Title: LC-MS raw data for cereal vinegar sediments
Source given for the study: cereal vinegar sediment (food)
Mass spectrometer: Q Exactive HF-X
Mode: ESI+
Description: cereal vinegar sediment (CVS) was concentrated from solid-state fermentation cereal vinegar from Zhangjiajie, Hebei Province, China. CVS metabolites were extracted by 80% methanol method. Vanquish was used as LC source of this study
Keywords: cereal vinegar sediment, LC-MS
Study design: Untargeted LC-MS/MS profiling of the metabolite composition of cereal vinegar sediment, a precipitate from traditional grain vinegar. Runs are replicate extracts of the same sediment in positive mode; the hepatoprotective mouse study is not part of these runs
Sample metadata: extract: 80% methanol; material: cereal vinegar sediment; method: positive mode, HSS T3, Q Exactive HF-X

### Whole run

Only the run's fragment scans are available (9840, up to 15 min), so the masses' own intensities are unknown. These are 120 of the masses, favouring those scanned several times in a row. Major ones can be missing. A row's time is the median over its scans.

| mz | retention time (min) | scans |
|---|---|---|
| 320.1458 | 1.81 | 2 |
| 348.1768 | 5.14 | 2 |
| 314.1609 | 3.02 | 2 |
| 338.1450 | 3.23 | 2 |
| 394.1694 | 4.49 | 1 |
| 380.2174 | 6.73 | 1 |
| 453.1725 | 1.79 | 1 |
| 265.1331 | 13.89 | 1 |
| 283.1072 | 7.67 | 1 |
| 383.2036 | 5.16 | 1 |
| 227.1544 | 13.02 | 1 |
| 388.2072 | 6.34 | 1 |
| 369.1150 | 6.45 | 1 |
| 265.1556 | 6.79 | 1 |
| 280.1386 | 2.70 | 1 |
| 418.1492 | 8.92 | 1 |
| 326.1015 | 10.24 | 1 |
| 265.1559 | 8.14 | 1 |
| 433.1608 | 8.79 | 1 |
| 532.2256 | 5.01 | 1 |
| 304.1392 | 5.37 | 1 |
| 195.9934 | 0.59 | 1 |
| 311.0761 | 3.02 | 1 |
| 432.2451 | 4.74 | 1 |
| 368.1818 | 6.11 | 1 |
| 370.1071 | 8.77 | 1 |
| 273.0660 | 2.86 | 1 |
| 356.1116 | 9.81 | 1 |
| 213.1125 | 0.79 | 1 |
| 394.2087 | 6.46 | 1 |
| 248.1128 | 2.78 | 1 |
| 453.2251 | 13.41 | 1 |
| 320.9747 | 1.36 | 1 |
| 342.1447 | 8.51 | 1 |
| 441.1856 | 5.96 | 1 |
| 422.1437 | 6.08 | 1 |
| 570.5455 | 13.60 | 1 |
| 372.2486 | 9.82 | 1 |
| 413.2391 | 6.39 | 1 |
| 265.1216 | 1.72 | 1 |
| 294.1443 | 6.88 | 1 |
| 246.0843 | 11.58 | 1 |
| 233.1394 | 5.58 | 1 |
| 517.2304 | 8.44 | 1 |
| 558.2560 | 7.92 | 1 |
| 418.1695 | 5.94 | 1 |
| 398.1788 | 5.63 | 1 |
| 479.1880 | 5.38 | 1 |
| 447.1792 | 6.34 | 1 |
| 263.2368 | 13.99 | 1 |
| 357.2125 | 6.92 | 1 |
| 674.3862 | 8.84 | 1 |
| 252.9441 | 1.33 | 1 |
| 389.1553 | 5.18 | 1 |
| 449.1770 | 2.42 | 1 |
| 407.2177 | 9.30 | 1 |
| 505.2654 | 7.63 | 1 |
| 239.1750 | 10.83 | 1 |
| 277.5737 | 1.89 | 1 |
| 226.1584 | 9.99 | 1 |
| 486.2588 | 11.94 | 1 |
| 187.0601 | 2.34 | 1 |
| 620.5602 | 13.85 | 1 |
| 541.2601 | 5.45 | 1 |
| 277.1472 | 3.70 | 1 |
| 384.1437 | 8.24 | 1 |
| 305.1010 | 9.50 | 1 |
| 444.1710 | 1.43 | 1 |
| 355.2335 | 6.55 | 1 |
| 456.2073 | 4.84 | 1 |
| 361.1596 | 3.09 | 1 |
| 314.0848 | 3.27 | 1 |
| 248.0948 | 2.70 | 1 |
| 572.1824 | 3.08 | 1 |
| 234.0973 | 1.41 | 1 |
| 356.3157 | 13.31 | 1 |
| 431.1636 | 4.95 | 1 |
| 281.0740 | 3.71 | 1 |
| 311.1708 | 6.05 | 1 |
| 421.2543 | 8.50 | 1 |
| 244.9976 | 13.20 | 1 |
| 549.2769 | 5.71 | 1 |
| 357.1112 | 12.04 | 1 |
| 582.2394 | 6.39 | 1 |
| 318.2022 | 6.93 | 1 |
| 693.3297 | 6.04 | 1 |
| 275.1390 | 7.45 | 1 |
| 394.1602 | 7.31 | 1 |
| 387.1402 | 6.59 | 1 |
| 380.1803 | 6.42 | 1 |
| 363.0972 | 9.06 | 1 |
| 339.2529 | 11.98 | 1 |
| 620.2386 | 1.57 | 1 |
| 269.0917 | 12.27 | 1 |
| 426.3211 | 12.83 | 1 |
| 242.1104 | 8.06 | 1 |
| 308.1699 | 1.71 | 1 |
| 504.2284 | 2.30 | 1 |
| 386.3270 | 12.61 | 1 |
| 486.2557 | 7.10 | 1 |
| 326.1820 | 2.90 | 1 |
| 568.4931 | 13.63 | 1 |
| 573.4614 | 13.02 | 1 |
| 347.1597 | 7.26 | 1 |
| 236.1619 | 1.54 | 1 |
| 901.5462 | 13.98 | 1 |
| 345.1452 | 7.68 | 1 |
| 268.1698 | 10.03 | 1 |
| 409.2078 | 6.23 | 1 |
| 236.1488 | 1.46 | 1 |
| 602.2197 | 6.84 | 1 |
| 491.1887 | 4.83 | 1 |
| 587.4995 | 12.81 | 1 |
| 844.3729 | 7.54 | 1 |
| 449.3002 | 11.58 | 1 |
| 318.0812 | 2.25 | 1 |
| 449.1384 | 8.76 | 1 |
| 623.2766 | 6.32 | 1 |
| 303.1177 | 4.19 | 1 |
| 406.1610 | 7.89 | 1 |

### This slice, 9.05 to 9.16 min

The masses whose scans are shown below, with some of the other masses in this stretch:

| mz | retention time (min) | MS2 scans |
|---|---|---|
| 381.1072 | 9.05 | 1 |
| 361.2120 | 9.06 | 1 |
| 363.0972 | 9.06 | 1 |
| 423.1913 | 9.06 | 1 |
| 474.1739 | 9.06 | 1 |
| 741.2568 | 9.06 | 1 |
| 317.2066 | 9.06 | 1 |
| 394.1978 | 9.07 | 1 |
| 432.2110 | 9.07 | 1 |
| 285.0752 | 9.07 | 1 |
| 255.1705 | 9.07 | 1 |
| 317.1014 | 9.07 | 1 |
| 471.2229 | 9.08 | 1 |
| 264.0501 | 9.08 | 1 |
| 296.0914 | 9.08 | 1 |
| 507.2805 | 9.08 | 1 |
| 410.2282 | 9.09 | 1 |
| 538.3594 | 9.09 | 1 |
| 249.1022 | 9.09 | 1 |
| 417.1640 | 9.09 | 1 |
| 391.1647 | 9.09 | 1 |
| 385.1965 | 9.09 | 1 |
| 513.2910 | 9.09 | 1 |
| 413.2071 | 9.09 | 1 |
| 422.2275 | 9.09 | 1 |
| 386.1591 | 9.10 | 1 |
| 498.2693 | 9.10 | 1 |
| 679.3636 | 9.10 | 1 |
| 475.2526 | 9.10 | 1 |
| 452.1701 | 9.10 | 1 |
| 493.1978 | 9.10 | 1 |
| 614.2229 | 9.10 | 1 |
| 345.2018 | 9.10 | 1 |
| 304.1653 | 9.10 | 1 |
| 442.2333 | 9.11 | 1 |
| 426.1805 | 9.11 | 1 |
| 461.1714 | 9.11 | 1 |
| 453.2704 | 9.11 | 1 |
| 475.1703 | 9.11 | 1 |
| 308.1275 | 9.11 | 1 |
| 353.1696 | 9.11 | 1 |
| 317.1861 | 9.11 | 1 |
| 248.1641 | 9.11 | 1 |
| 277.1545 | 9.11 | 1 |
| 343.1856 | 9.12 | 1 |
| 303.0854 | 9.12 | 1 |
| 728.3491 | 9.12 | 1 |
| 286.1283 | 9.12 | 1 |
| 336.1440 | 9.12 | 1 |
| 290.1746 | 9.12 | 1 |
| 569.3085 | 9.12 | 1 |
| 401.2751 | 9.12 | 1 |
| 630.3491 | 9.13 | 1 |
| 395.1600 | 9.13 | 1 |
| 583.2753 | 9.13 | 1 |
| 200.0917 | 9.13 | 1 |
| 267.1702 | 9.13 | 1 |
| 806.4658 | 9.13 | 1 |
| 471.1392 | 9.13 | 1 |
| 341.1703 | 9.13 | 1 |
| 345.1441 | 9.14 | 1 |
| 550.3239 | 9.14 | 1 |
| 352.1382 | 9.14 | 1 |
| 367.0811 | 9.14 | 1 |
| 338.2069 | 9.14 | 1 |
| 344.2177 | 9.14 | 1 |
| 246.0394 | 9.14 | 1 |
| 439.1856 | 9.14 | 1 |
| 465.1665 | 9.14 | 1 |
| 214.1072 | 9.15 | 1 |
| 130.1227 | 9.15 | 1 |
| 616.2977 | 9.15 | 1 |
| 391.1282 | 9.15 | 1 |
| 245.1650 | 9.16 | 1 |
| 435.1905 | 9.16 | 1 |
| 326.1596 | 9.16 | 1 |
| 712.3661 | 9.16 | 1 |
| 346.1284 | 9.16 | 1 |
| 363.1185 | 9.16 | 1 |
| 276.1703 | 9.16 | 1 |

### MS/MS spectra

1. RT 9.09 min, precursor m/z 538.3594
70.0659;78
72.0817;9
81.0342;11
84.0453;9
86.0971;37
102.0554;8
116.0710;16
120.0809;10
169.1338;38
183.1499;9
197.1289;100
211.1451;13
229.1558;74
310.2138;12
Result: C27H48N5O6+; most likely C27H47N5O6 as [M+H]+. No structure assigned. (p = 0.96). Likely class: Polypeptides.
Chance of each structure for C27H47N5O6 [M+H]+: CCC(C)C(NC(=O)C1CCCN1C(=O)C(CC(C)C)NC(=O)C(NC(=O)C1CCCN1)C(C)C)C(=O)O (in silico), p=0.07; CCC(C)C(N)C(=O)N1CCCC1C(=O)NC(C(=O)N1CCCC1C(=O)NC(CC(C)C)C(=O)O)C(C)C (in silico), p=0.03; other, p=0.90
Annotated peaks: 310.2138: C16H28N3O3+; 229.1558: C11H21N2O3+; 211.1451: C11H19N2O2+; 197.1289: C10H17N2O2+; 183.1499: C10H19N2O+; 169.1338: C9H17N2O+; 120.0809: C8H10N+; 116.0710: C5H10NO2+; 102.0554: C4H8NO2+; 86.0971: C5H12N+; 84.0453: C4H6NO+; 81.0342: C5H5O+; 72.0817: C4H10N+; 70.0659: C4H8N+

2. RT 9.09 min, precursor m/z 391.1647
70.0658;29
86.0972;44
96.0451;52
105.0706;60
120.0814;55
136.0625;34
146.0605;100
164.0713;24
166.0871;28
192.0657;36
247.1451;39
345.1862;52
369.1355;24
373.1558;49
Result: Precursor loses H2O to 373.1558. By mass alone: 166.0871 C9H12NO2+, 136.0625 C5H6N5+, 120.0814 C8H10N+, 105.0706 C8H9+, 96.0451 C5H6NO+, 86.0972 C5H12N+, 70.0658 C4H8N+. Commonly read as 136.0625 (protonated adenine), 120.0814 (phenylalanine immonium), 86.0972 (leucine or isoleucine immonium), though other structures fit. Candidate ion formulas, none certain: C18H24ClN6O2+ 0.09.

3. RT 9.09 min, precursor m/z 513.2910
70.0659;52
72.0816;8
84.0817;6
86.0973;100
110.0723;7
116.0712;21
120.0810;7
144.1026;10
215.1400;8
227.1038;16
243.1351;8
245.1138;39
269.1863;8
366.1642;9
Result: C24H41N4O8+; most likely C24H40N4O8 as [M+H]+. No structure assigned. (p = 0.96).
Annotated peaks: 269.1863: C14H25N2O3+; 245.1138: C10H17N2O5+; 243.1351: C11H19N2O4+; 227.1038: C10H15N2O4+; 215.1400: C10H19N2O3+; 144.1026: C7H14NO2+; 120.0810: C8H10N+; 116.0712: C5H10NO2+; 110.0723: C5H8N3+; 86.0973: C5H12N+; 84.0817: C5H10N+; 72.0816: C4H10N+; 70.0659: C4H8N+

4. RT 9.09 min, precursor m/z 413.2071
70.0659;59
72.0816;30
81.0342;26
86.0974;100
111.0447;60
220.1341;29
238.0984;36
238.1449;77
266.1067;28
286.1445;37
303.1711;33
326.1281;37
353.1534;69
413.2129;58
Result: Ion formula probably C23H29N2O5+. (p = 0.57).
Annotated peaks: 413.2129: precursor; 326.1281: C18H18N2O4+•; 303.1711: C17H23N2O3+; 286.1445: C17H20NO3+; 266.1067: C16H14N2O2+•; 238.1449: C13H20NO3+; 220.1341: C13H18NO2+; 111.0447: C6H7O2+; 86.0974: C5H12N+; 81.0342: C5H5O+; 72.0816: C4H10N+; 70.0659: C4H8N+

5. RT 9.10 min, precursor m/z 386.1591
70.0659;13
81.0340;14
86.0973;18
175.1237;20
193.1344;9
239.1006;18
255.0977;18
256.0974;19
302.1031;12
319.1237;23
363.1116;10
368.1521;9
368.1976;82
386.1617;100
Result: By mass alone: 86.0973 C5H12N+, 81.0340 C5H5O+, 70.0659 C4H8N+. Commonly read as 86.0973 (leucine or isoleucine immonium), 70.0659 (proline immonium), though other structures fit.

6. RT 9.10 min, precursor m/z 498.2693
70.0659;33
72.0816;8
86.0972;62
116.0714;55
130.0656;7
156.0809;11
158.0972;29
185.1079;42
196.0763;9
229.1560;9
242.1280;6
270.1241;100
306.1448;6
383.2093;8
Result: C26H36N5O5+; most likely C26H35N5O5 as [M+H]+. No structure assigned. (p = 0.98). Likely class: Polypeptides.
Annotated peaks: 383.2093: C21H27N4O3+; 270.1241: C15H16N3O2+; 229.1560: C11H21N2O3+; 196.0763: C13H10NO+; 185.1079: C12H13N2+; 158.0972: C11H12N+; 156.0809: C11H10N+; 130.0656: C9H8N+; 116.0714: C5H10NO2+; 86.0972: C5H12N+; 72.0816: C4H10N+; 70.0659: C4H8N+

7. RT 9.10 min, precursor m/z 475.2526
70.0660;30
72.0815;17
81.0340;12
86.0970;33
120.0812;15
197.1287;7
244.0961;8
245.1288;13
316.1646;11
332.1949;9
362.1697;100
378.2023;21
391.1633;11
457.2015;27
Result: By mass alone: 120.0812 C8H10N+, 86.0970 C5H12N+, 81.0340 C5H5O+, 72.0815 C4H10N+, 70.0660 C4H8N+. Commonly read as 120.0812 (phenylalanine immonium), 86.0970 (leucine or isoleucine immonium), 70.0660 (proline immonium), though other structures fit.

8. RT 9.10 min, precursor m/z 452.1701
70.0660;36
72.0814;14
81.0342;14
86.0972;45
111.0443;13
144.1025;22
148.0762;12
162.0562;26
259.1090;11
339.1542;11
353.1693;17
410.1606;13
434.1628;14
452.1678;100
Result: Precursor loses H2O to 434.1628, C2H2O to 410.1606. By mass alone: 144.1025 C7H14NO2+, 111.0443 C6H7O2+, 86.0972 C5H12N+, 81.0342 C5H5O+, 72.0814 C4H10N+. Commonly read as 86.0972 (leucine or isoleucine immonium), though other structures fit.

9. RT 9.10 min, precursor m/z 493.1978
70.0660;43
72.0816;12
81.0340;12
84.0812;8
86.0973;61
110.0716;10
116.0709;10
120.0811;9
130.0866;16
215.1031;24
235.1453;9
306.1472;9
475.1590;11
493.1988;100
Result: By mass alone: 130.0866 C6H12NO2+, 120.0811 C8H10N+, 116.0709 C5H10NO2+, 110.0716 C5H8N3+, 86.0973 C5H12N+, 84.0812 C5H10N+, 81.0340 C5H5O+, 72.0816 C4H10N+. Commonly read as 110.0716 (histidine immonium), 86.0973 (leucine or isoleucine immonium), though other structures fit.

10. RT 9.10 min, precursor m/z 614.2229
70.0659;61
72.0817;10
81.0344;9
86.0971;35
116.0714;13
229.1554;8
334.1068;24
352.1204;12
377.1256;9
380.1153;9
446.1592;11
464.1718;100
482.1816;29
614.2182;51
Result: By mass alone: 116.0714 C5H10NO2+, 86.0971 C5H12N+, 81.0344 C5H5O+, 70.0659 C4H8N+. Commonly read as 86.0971 (leucine or isoleucine immonium), 70.0659 (proline immonium), though other structures fit.

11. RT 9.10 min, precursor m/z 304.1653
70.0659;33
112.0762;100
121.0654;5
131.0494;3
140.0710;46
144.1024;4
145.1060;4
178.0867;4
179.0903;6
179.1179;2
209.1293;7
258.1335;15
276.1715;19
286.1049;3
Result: Ion formula probably C16H22N3O3+. (p = 0.65).
Chance of each structure for C16H21N3O3 [M+H]+: CC(=O)N1CCCC1C(=O)NC(Cc1ccccc1)C(N)=O, p=0.17; other, p=0.83
Annotated peaks: 276.1715: C15H22N3O2+ loss of CO; 209.1293: C11H17N2O2+ loss of C5H5NO; 140.0710: C7H10NO2+; 121.0654: C8H9O+; 112.0762: C6H10NO+; 70.0659: C4H8N+

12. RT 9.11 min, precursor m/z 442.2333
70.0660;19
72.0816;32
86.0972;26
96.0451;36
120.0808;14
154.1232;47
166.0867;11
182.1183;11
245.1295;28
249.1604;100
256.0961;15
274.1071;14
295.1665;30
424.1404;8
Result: Tentatively Leu-Tyr-Phe, CC(C)CC(N)C(=O)NC(Cc1ccc(O)cc1)C(=O)NC(Cc1ccccc1)C(=O)O or a related isomer (C24H31N3O5, [M+H]+). (p = 0.50).
Annotated peaks: 295.1665: C15H23N2O4+; 249.1604: C14H21N2O2+; 245.1295: C14H17N2O2+; 182.1183: C10H16NO2+; 166.0867: C9H12NO2+; 154.1232: C9H16NO+; 120.0808: C8H10N+; 96.0451: C5H6NO+; 86.0972: C5H12N+; 72.0816: C4H10N+; 70.0660: C4H8N+

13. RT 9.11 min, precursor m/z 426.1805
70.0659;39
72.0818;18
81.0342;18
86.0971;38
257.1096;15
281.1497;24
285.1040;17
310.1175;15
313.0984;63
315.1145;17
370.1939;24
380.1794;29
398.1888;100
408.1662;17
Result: Precursor loses CO to 398.1888. By mass alone: 86.0971 C5H12N+, 81.0342 C5H5O+, 70.0659 C4H8N+. Commonly read as 86.0971 (leucine or isoleucine immonium), 70.0659 (proline immonium), though other structures fit.

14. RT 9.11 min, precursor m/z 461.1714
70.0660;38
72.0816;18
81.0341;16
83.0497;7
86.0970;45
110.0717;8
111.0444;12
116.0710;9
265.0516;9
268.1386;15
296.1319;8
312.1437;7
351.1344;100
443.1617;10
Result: By mass alone: 116.0710 C5H10NO2+, 111.0444 C6H7O2+, 110.0717 C5H8N3+, 86.0970 C5H12N+, 83.0497 C5H7O+, 81.0341 C5H5O+, 72.0816 C4H10N+. Commonly read as 86.0970 (leucine or isoleucine immonium), though other structures fit.

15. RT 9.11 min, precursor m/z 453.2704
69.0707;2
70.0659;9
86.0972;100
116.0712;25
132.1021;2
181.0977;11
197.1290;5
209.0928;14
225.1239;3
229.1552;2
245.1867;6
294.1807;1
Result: Ion formula C22H37N4O6+; adduct and structure open. (p = 0.98).
Annotated peaks: 245.1867: C12H25N2O3+; 209.0928: C10H13N2O3+; 197.1290: C10H17N2O2+; 181.0977: C9H13N2O2+; 116.0712: C5H10NO2+; 86.0972: C5H12N+; 70.0659: C4H8N+

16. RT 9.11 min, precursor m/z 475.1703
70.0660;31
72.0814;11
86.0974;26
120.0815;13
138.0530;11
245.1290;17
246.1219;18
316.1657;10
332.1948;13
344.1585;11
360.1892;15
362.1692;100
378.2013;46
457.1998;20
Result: By mass alone: 120.0815 C8H10N+, 86.0974 C5H12N+, 72.0814 C4H10N+, 70.0660 C4H8N+. Commonly read as 86.0974 (leucine or isoleucine immonium), 70.0660 (proline immonium), though other structures fit.

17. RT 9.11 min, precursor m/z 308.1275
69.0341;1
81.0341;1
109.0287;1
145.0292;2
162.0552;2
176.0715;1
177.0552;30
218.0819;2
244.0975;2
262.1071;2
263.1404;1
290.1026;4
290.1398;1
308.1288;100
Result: Candidate ion formulas, none certain: C19H18NO3+ 0.35; C11H22N3O5S+ 0.15.

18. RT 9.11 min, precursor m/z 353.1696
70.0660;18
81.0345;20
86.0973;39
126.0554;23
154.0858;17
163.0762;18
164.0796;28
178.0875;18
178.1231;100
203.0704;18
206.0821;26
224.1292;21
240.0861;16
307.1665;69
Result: Precursor loses CH2O2 to 307.1665, C5H7NO3 to 224.1292. By mass alone: 126.0554 C6H8NO2+, 86.0973 C5H12N+, 70.0660 C4H8N+. Commonly read as 86.0973 (leucine or isoleucine immonium), 70.0660 (proline immonium), though other structures fit. Candidate ion formulas, none certain: C17H25N2O6+ 0.39.

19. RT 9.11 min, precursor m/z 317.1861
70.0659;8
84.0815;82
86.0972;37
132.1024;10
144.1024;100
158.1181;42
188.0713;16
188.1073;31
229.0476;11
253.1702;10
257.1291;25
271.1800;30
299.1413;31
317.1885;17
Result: C18H25N2O3+; most likely C18H24N2O3 as [M+H]+. No structure assigned. (p = 0.85).
Annotated peaks: 317.1885: precursor; 257.1291: C15H17N2O2+ loss of C3H8O; 253.1702: C17H21N2+ loss of CH2O2 + H2O; 188.1073: C12H14NO+; 188.0713: C11H10NO2+; 158.1181: C8H16NO2+; 144.1024: C7H14NO2+; 132.1024: C6H14NO2+; 86.0972: C5H12N+; 84.0815: C5H10N+; 70.0659: C4H8N+

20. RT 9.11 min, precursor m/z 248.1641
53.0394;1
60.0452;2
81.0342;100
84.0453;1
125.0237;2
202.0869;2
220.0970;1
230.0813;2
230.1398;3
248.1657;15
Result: Ion formula C15H22NO2+; adduct and structure open. (p = 0.98).
Annotated peaks: 248.1657: precursor; 81.0342: C5H5O+

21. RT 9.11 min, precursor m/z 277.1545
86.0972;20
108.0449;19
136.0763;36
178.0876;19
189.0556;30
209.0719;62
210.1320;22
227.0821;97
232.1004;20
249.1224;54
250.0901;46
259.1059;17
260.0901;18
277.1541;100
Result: Ion formula probably C15H21N2O3+. Another ion of the same compound would help confirm this.

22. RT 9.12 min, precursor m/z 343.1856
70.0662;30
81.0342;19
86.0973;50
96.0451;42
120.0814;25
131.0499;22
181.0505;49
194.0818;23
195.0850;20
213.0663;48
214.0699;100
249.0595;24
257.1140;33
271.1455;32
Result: Ion formula probably C16H27N2O6+. Another ion of the same compound would help confirm this. (p = 0.51).
Annotated peaks: 271.1455: C16H19N2O2+; 257.1140: C11H17N2O5+ loss of C5H10O; 194.0818: C10H12NO3+; 181.0505: C9H9O4+; 131.0499: C9H7O+; 120.0814: C8H10N+; 96.0451: C5H6NO+; 86.0973: C5H12N+; 81.0342: C5H5O+; 70.0662: C4H8N+

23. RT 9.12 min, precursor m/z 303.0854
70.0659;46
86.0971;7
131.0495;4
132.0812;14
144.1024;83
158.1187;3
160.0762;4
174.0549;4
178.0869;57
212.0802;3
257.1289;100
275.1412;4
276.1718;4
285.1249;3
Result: By mass alone: 144.1024 C7H14NO2+, 132.0812 C9H10N+, 86.0971 C5H12N+, 70.0659 C4H8N+. Commonly read as 70.0659 (proline immonium), though other structures fit.

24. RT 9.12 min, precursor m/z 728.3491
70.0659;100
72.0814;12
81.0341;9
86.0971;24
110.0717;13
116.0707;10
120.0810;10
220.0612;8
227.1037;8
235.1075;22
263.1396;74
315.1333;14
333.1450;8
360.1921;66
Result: By mass alone: 120.0810 C8H10N+, 116.0707 C5H10NO2+, 110.0717 C5H8N3+, 86.0971 C5H12N+, 81.0341 C5H5O+, 72.0814 C4H10N+, 70.0659 C4H8N+. Commonly read as 86.0971 (leucine or isoleucine immonium), 70.0659 (proline immonium), though other structures fit.

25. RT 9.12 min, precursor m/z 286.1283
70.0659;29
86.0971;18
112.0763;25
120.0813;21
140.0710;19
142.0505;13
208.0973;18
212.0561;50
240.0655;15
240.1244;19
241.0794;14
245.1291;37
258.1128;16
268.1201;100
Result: C13H20NO6+; most likely C13H19NO6 as [M+H]+. No structure assigned. (p = 0.86).
Annotated peaks: 268.1201: C13H18NO5+ loss of H2O; 240.1244: C12H18NO4+ loss of CH2O2; 212.0561: C9H10NO5+ loss of C4H10O; 208.0973: C11H14NO3+ loss of C2H6O3; 142.0505: C6H8NO3+; 140.0710: C7H10NO2+; 120.0813: C8H10N+; 112.0763: C6H10NO+; 86.0971: C5H12N+; 70.0659: C4H8N+

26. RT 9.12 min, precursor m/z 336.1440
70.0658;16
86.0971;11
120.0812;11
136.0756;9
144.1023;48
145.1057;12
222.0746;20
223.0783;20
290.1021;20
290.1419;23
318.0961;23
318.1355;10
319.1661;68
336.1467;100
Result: C17H22NO6+; most likely C17H21NO6 as [M+H]+. No structure assigned.

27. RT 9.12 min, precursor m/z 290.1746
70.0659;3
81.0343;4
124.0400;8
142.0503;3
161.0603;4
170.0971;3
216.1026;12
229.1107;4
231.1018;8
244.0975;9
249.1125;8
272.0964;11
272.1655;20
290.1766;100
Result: Ion formula probably C17H24NO3+. (p = 0.72).
Annotated peaks: 290.1766: precursor; 272.1655: C17H22NO2+ loss of H2O; 231.1018: C14H15O3+ loss of C3H9N; 229.1107: C14H15NO2+•; 216.1026: C13H14NO2+ loss of C4H10O; 170.0971: C12H12N+; 161.0603: C10H9O2+; 142.0503: C6H8NO3+; 124.0400: C6H6NO2+; 81.0343: C5H5O+; 70.0659: C4H8N+

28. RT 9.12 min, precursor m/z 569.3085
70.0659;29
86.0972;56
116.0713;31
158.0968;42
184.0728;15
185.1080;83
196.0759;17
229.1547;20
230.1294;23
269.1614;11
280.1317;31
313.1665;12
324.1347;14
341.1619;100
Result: C29H41N6O6+; most likely C29H40N6O6 as [M+H]+. No structure assigned. (p = 0.96).
Annotated peaks: 341.1619: C18H21N4O3+; 280.1317: C15H20O5+•; 269.1614: C12H21N4O3+; 230.1294: C13H16N3O+; 196.0759: C13H10NO+; 185.1080: C12H13N2+; 158.0968: C11H12N+; 116.0713: C5H10NO2+; 86.0972: C5H12N+; 70.0659: C4H8N+

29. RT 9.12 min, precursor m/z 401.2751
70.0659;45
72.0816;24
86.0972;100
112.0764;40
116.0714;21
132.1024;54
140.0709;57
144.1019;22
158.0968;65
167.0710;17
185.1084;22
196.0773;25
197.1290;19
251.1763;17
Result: By mass alone: 158.0968 C11H12N+, 140.0709 C7H10NO2+, 132.1024 C6H14NO2+, 116.0714 C5H10NO2+, 112.0764 C6H10NO+, 86.0972 C5H12N+, 72.0816 C4H10N+, 70.0659 C4H8N+. Commonly read as 86.0972 (leucine or isoleucine immonium), 70.0659 (proline immonium), though other structures fit. Candidate ion formulas, none certain: C19H37N4O5+ 0.17.

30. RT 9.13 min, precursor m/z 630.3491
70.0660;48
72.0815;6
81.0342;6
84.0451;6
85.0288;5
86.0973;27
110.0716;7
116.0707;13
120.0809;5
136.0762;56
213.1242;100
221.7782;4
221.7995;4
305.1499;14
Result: C32H48N5O8+; most likely C32H47N5O8 as [M+H]+. No structure assigned. (p = 0.96). Likely class: Polypeptides.
Annotated peaks: 305.1499: C14H19N5O3+•; 213.1242: C10H17N2O3+; 136.0762: C8H10NO+; 120.0809: C8H10N+; 116.0707: C5H10NO2+; 110.0716: C5H8N3+; 86.0973: C5H12N+; 85.0288: C4H5O2+; 84.0451: C4H6NO+; 81.0342: C5H5O+; 72.0815: C4H10N+; 70.0660: C4H8N+

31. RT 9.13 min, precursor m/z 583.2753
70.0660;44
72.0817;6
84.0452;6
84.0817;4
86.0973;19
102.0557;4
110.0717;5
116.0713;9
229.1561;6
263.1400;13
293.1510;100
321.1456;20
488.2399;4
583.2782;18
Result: By mass alone: 116.0713 C5H10NO2+, 86.0973 C5H12N+, 84.0452 C4H6NO+. Commonly read as 86.0973 (leucine or isoleucine immonium), though other structures fit.

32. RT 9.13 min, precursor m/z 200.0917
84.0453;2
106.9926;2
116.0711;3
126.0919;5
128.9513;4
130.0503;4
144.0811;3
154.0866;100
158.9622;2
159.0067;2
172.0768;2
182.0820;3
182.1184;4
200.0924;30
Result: Ion formula C9H14NO4+; adduct and structure open. (p = 0.99). Likely class: Carboxylic acids and derivatives.
Annotated peaks: 200.0924: precursor; 154.0866: C8H12NO2+ loss of CH2O2; 126.0919: C7H12NO+ loss of C2H2O3

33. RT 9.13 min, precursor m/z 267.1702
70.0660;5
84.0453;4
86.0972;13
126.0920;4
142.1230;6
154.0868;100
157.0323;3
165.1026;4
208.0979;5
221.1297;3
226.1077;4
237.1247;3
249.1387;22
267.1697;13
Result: Ion formula C14H23N2O3+; adduct and structure open. (p = 0.95).
Annotated peaks: 267.1697: precursor; 208.0979: C11H14NO3+ loss of C3H9N; 154.0868: C8H12NO2+; 142.1230: C8H16NO+; 126.0920: C7H12NO+; 86.0972: C5H12N+; 70.0660: C4H8N+

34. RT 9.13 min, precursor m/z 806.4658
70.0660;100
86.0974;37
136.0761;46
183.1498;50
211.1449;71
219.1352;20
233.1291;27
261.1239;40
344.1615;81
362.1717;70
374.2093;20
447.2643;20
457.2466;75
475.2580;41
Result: By mass alone: 136.0761 C8H10NO+, 86.0974 C5H12N+, 70.0660 C4H8N+. Commonly read as 136.0761 (tyrosine immonium), 86.0974 (leucine or isoleucine immonium), 70.0660 (proline immonium), though other structures fit.

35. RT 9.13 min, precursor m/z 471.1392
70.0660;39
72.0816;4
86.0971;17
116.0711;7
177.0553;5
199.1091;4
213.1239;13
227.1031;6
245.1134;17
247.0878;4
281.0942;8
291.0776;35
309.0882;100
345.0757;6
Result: Precursor loses C6H10O5 to 309.0882, C6H12O6 to 291.0776. By mass alone: 116.0711 C5H10NO2+, 86.0971 C5H12N+, 70.0660 C4H8N+. Commonly read as 86.0971 (leucine or isoleucine immonium), 70.0660 (proline immonium), though other structures fit.

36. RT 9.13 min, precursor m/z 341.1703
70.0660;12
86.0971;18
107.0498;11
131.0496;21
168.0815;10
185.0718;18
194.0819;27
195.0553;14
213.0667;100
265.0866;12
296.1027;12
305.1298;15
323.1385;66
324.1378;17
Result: Ion formula probably C16H25N2O6+. A better scan would help confirm this. (p = 0.86).
Annotated peaks: 323.1385: C16H21NO6+•; 194.0819: C10H12NO3+; 185.0718: C11H9N2O+; 168.0815: C12H10N+; 131.0496: C9H7O+; 107.0498: C7H7O+; 86.0971: C5H12N+; 70.0660: C4H8N+

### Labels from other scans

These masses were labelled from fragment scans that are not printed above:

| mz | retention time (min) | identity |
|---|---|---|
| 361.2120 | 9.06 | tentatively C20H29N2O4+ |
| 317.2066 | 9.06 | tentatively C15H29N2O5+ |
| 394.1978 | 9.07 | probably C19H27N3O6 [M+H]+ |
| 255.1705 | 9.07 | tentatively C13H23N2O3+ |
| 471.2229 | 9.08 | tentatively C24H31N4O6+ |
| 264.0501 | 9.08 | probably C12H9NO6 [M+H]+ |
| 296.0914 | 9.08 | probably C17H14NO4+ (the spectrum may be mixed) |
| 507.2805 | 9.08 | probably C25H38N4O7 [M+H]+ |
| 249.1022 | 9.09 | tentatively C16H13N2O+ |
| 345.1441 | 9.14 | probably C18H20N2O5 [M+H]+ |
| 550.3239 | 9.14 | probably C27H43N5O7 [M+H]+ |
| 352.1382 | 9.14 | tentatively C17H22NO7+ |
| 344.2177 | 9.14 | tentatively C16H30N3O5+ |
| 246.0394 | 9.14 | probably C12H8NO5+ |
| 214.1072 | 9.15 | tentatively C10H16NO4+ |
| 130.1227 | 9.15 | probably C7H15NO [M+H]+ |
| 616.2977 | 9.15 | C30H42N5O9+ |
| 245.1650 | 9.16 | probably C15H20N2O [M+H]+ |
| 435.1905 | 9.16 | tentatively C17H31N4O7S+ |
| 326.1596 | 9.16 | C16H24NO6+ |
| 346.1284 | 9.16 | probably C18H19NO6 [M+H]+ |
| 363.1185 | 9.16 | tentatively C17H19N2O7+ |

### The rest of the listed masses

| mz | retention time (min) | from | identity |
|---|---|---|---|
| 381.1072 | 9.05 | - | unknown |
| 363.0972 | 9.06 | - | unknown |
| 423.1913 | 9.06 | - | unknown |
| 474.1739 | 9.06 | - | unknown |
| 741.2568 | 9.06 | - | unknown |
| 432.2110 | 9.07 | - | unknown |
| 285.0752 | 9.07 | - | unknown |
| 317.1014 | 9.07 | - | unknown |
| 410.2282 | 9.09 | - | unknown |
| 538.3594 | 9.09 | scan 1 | probably C27H47N5O6 [M+H]+ |
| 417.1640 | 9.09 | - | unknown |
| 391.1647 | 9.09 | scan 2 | unknown |
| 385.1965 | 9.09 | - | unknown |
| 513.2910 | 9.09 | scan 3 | probably C24H40N4O8 [M+H]+ |
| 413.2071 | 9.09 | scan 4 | tentatively C23H29N2O5+ |
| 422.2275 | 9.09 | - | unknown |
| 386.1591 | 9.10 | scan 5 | unknown |
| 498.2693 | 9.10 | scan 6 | probably C26H35N5O5 [M+H]+ |
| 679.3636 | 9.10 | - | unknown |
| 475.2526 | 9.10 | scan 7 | unknown |
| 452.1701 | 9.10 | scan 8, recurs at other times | unknown (perhaps background, or a peak's tail) |
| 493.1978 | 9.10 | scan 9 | unknown |
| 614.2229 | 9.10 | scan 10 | unknown |
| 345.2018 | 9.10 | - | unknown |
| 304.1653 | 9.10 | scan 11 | tentatively C16H22N3O3+ |
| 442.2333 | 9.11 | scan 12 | tentatively Leu-Tyr-Phe or an isomer, C24H31N3O5 [M+H]+ |
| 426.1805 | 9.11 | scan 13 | unknown |
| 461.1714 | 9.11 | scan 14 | unknown |
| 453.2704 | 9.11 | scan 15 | C22H37N4O6+ |
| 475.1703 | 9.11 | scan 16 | unknown |
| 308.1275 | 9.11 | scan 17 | unknown |
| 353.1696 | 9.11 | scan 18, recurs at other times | unknown (perhaps background, or a peak's tail) |
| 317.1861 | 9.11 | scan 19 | probably C18H24N2O3 [M+H]+ |
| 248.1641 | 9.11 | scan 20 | C15H22NO2+ |
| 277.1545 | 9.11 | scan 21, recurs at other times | tentatively C15H21N2O3+ (perhaps background, or a peak's tail) |
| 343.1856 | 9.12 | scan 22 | tentatively C16H27N2O6+ |
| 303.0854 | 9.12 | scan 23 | unknown |
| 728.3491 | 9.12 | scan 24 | unknown |
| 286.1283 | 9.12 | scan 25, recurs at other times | probably C13H19NO6 [M+H]+ (perhaps background, or a peak's tail) |
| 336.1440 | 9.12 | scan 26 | probably C17H21NO6 [M+H]+ |
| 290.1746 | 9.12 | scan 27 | tentatively C17H24NO3+ |
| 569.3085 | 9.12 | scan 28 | probably C29H40N6O6 [M+H]+ |
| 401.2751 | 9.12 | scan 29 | unknown |
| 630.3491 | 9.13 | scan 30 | probably C32H47N5O8 [M+H]+ |
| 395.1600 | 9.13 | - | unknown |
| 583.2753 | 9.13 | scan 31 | unknown |
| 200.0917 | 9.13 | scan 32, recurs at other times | C9H14NO4+ (perhaps background, or a peak's tail) |
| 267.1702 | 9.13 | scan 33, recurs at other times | C14H23N2O3+ (perhaps background, or a peak's tail) |
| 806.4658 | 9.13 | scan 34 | unknown |
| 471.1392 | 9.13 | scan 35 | unknown |
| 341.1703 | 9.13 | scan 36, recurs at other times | tentatively C16H25N2O6+ (perhaps background, or a peak's tail) |
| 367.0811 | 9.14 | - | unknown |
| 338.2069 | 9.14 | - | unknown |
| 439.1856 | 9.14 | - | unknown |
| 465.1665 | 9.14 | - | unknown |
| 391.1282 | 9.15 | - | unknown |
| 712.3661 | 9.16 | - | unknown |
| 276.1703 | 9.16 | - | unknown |